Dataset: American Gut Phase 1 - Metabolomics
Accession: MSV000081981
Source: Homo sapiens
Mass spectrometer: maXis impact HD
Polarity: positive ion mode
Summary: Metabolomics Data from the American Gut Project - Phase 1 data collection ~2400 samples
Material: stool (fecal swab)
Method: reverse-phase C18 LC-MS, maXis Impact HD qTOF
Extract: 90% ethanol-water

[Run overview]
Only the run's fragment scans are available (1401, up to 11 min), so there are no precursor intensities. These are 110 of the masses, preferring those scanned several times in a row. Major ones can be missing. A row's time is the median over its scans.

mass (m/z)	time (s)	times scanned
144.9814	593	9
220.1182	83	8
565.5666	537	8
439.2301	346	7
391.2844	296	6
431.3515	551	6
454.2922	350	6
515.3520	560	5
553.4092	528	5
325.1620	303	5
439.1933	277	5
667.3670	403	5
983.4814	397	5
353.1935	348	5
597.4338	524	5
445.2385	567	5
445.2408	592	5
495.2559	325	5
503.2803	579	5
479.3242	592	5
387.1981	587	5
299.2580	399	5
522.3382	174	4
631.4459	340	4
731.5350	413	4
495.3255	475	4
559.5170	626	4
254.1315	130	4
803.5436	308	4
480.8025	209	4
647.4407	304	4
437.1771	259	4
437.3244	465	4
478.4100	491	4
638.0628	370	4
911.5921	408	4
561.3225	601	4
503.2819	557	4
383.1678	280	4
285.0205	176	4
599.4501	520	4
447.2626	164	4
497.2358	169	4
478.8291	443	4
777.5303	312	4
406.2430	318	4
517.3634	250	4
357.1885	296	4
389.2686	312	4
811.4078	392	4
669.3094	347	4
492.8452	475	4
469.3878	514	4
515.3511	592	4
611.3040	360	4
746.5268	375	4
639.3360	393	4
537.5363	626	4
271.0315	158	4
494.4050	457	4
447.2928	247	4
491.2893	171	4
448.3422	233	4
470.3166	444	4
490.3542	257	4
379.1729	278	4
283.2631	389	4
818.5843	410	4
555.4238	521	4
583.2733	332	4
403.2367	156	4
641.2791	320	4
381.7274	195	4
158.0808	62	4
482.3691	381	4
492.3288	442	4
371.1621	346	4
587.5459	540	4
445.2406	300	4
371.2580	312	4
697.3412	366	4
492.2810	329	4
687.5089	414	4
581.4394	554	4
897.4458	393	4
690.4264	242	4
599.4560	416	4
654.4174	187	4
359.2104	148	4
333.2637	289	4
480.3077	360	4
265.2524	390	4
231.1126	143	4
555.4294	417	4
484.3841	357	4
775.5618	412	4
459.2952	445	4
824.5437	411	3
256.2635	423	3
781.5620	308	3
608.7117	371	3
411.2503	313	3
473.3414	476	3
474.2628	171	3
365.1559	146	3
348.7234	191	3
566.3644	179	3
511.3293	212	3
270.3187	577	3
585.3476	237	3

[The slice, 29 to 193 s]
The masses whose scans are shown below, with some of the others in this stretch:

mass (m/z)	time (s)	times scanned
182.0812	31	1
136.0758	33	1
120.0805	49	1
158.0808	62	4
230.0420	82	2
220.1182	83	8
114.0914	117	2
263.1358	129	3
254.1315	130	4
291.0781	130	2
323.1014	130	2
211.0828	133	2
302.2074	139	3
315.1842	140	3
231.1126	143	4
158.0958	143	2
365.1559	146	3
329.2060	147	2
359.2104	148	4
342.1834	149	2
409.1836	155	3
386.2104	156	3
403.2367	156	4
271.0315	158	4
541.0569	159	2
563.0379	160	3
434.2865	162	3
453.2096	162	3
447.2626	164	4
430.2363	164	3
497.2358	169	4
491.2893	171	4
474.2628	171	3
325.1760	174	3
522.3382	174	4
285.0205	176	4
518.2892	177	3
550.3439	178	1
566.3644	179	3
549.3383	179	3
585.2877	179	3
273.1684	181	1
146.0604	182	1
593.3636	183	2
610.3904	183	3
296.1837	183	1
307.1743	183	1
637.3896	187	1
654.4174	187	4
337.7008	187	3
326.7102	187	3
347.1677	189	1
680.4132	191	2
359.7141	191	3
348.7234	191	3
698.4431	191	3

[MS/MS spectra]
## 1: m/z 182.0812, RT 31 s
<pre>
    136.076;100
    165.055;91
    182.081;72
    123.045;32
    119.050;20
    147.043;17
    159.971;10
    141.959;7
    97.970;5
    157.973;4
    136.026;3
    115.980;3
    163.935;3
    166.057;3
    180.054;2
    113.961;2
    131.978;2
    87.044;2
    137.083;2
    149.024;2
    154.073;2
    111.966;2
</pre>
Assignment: Putatively Tyrosine (C9H11NO3, [M+H]+): NC(Cc1ccc(O)cc1)C(=O)O No standard was run, so an isomer is possible.

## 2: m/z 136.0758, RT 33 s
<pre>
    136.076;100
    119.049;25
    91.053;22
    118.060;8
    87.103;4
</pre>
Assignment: Composition C8H10NO+; not identified further. May be an in-source fragment. Confidence 1.00.

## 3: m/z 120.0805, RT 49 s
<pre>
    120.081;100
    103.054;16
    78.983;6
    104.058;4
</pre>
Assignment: Composition C8H10N+; not identified further. Confidence 0.91.

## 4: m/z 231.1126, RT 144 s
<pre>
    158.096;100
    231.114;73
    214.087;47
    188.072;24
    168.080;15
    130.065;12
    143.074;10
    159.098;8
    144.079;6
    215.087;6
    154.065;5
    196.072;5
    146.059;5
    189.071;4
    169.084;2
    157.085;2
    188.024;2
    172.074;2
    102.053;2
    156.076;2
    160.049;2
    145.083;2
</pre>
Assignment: Putatively Tetrahydroharman-3-carboxylic acid (C13H14N2O2, [M+H]+): CC1NC(C(=O)O)Cc2c1[nH]c1ccccc21

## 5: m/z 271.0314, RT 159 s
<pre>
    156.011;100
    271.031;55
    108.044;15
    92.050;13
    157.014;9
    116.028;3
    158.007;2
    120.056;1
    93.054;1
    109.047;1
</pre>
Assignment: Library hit: sulfamethizole; C9H10N4O2S2; [M+H]+; Cc1nnc(NS(=O)(=O)c2ccc(N)cc2)s1.

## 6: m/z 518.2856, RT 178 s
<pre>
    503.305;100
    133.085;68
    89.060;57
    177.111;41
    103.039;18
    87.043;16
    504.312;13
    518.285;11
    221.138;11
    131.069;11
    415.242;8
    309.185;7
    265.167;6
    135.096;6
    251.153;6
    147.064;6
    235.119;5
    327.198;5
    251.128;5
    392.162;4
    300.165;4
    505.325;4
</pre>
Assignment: By mass alone: 103.039 C4H7O3+, 89.060 C4H9O2+. Possible markers: 89.060 (polyethylene glycol unit).

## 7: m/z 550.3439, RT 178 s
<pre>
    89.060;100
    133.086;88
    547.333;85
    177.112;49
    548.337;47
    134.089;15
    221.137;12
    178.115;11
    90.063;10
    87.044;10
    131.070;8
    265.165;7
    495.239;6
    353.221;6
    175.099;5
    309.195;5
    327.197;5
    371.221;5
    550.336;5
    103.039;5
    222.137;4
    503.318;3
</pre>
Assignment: Ion C23H52NO13+, likely [M+NH4]+ of C23H48O13; structure open. Confidence 0.99.
Candidates for C23H48O13 [M+NH4]+, with the chance of each: OCCOCCOCCOCCOCCOCCOCCOCCOCCOCCOCCOCO (in silico) (0.06) | OCCOCCOCCOCCOCCOCCOCCOCCOCCOCCOCC(O)CO (in silico) (0.05) | none of these (0.89)

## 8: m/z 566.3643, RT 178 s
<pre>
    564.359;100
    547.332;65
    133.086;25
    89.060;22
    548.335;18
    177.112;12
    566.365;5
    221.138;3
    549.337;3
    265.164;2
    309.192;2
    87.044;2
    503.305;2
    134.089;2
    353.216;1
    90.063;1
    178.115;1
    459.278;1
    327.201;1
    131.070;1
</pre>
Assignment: By mass alone: 133.086 C6H13O3+, 89.060 C4H9O2+. Possible markers: 133.086 (polyethylene glycol unit), 89.060 (polyethylene glycol unit).

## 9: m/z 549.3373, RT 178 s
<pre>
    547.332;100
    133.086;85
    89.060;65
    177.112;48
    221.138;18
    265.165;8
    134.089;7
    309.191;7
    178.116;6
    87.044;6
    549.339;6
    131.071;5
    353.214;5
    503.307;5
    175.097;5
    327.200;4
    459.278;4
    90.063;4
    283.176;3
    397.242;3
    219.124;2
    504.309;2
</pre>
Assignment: By mass alone: 131.071 C6H11O3+, 89.060 C4H9O2+, 87.044 C4H7O2+. Possible markers: 89.060 (polyethylene glycol unit).

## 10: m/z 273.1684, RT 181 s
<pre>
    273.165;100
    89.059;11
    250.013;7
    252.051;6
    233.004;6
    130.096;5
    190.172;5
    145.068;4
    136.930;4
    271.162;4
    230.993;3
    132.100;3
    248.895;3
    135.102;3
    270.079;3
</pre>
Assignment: By mass alone: 135.102 C6H15O3+, 130.096 C5H12N3O+, 89.059 C4H9O2+. Possible markers: 89.059 (polyethylene glycol unit).

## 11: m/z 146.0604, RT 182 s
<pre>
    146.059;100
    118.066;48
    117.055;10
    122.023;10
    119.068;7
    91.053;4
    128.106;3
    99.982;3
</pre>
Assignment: Precursor loses CO to 118.066. Composition C9H8NO+; not identified further. Confidence 0.95. Class: Indoles and derivatives. This scan alone may not settle the call.

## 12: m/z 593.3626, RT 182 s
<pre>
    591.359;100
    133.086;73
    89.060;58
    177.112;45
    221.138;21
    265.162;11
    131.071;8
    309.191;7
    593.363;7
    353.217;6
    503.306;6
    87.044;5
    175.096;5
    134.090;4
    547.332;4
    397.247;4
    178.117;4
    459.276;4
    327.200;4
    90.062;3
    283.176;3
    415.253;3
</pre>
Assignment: By mass alone: 131.071 C6H11O3+, 89.060 C4H9O2+. Possible markers: 89.060 (polyethylene glycol unit).

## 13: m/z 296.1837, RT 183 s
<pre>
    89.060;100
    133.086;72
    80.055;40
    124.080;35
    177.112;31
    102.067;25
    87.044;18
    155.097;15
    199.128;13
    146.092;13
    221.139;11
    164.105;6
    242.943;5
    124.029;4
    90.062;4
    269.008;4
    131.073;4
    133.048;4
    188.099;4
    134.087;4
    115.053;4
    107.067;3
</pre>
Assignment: By mass alone: 133.086 C6H13O3+, 89.060 C4H9O2+, 87.044 C4H7O2+. Possible markers: 133.086 (polyethylene glycol unit), 89.060 (polyethylene glycol unit).

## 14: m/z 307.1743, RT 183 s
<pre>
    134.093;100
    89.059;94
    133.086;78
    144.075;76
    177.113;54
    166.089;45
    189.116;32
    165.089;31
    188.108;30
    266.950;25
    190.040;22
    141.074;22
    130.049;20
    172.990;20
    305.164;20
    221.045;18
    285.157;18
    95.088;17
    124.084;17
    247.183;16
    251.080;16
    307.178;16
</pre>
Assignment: By mass alone: 133.086 C6H13O3+, 130.049 C5H8NO3+, 89.059 C4H9O2+. Possible markers: 133.086 (polyethylene glycol unit), 89.059 (polyethylene glycol unit).

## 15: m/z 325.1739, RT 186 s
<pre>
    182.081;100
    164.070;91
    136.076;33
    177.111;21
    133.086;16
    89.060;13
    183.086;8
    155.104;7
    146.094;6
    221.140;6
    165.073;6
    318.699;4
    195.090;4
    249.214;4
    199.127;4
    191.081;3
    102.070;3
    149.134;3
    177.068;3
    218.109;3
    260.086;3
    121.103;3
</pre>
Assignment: Best ion formula, uncertain: C16H25N2O5+. Another ion of the same compound would help confirm this. Confidence 0.61.

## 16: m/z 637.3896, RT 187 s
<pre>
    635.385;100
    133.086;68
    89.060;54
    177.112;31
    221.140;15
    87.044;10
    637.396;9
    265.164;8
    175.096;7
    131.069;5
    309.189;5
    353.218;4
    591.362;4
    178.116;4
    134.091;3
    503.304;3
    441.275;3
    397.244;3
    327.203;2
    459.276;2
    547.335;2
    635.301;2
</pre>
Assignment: [M+H]+ of C28H58O15; a weak lead is HO-PEG14-OH, OCCOCCOCCOCCOCCOCCOCCOCCOCCOCCOCCOCCOCCOCCO or something close to it. What was isolated is the M+2 isotope of that ion. Confidence 0.53.

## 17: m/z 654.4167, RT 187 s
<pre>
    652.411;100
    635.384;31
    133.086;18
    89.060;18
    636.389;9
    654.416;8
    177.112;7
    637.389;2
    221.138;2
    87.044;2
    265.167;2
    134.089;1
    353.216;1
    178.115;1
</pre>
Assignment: Tentatively HO-PEG14-OH, OCCOCCOCCOCCOCCOCCOCCOCCOCCOCCOCCOCCOCCOCCO (C28H58O15, [M+NH4]+). What was isolated is the M+2 isotope of that ion. Confidence 0.67.

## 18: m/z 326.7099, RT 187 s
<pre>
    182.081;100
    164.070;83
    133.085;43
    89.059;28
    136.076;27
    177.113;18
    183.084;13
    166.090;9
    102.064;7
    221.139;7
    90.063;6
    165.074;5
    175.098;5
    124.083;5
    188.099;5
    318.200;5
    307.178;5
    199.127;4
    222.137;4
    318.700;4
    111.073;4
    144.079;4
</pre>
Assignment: By mass alone: 89.059 C4H9O2+. Possible markers: 89.059 (polyethylene glycol unit).

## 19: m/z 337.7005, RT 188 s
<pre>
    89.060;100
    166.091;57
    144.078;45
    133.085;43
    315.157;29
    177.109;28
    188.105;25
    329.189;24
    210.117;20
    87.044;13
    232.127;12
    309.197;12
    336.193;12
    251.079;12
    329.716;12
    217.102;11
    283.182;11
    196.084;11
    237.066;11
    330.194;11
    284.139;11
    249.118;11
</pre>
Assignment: By mass alone: 89.060 C4H9O2+, 87.044 C4H7O2+. Possible markers: 89.060 (polyethylene glycol unit).

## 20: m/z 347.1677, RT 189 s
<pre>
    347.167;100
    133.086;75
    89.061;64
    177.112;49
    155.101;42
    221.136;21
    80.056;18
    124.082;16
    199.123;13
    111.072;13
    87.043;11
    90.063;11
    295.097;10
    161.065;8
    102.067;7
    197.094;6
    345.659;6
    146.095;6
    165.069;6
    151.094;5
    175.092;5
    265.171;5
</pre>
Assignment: By mass alone: 146.095 C10H12N+, 87.043 C4H7O2+.

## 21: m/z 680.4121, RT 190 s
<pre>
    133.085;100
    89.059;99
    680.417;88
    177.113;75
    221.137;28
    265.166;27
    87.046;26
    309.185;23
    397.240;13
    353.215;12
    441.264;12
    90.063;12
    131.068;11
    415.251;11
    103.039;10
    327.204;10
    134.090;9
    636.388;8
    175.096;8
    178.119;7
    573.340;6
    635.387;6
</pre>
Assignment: By mass alone: 103.039 C4H7O3+, 89.059 C4H9O2+. Possible markers: 89.059 (polyethylene glycol unit).

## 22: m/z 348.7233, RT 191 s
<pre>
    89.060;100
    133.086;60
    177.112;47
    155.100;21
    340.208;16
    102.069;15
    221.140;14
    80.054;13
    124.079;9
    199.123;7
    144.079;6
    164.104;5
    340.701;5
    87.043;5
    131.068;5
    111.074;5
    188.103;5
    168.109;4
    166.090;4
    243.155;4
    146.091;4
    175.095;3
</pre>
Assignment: By mass alone: 133.086 C6H13O3+, 89.060 C4H9O2+, 87.043 C4H7O2+. Possible markers: 133.086 (polyethylene glycol unit), 89.060 (polyethylene glycol unit).

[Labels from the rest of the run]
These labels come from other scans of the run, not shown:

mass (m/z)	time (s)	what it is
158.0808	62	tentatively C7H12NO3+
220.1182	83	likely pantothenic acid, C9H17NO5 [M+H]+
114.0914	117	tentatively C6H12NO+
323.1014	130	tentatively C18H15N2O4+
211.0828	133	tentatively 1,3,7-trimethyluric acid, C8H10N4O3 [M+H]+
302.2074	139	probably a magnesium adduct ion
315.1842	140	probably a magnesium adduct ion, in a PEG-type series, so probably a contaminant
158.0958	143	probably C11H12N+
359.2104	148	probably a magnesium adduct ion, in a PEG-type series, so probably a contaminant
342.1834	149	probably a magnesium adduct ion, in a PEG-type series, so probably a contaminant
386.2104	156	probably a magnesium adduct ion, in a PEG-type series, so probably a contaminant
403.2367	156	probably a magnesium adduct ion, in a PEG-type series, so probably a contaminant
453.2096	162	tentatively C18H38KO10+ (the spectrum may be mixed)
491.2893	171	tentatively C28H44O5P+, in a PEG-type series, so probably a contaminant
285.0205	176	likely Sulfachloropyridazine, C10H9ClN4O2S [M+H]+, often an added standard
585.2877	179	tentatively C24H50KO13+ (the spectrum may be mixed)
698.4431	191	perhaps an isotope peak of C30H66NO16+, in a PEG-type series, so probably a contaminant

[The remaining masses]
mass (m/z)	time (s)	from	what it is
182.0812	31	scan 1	putatively Tyrosine, C9H11NO3 [M+H]+
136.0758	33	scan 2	C8H10NO+
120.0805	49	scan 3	C8H10N+
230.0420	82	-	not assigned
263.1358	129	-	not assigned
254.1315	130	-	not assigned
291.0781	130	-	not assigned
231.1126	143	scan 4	putatively Tetrahydroharman-3-carboxylic acid, C13H14N2O2 [M+H]+
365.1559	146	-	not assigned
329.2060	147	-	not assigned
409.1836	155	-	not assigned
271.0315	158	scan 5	putatively sulfamethizole, C9H10N4O2S2 [M+H]+, often an added standard
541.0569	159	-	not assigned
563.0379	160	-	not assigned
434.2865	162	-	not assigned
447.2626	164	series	probably a PEG-type polymer or detergent, in a series 44.026 Da apart in neutral mass
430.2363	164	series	probably a PEG-type polymer or detergent, in a series 44.026 Da apart in neutral mass
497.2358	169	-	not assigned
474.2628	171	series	probably a PEG-type polymer or detergent, in a series 44.026 Da apart in neutral mass
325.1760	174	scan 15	tentatively C16H25N2O5+
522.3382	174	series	probably a PEG-type polymer or detergent, in a series 44.026 Da apart in neutral mass
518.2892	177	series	probably a PEG-type polymer or detergent, in a series 44.026 Da apart in neutral mass
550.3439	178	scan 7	probably C23H48O13 [M+NH4]+
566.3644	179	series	probably a PEG-type polymer or detergent, in a series 44.026 Da apart in neutral mass
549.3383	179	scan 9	not assigned
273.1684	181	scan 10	not assigned
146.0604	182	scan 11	probably C9H8NO+
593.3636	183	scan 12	not assigned
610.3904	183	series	probably a PEG-type polymer or detergent, in a series 44.026 Da apart in neutral mass
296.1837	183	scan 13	not assigned
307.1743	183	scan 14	not assigned
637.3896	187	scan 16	perhaps an isotope peak of C28H59O15+
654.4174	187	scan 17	perhaps an isotope peak of C28H62NO15+, in a PEG-type series, so probably a contaminant
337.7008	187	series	probably a PEG-type polymer or detergent, in a series 44.026 Da apart in neutral mass
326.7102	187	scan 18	not assigned
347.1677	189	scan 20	not assigned
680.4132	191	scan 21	not assigned
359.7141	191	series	probably a PEG-type polymer or detergent, in a series 44.026 Da apart in neutral mass
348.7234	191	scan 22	not assigned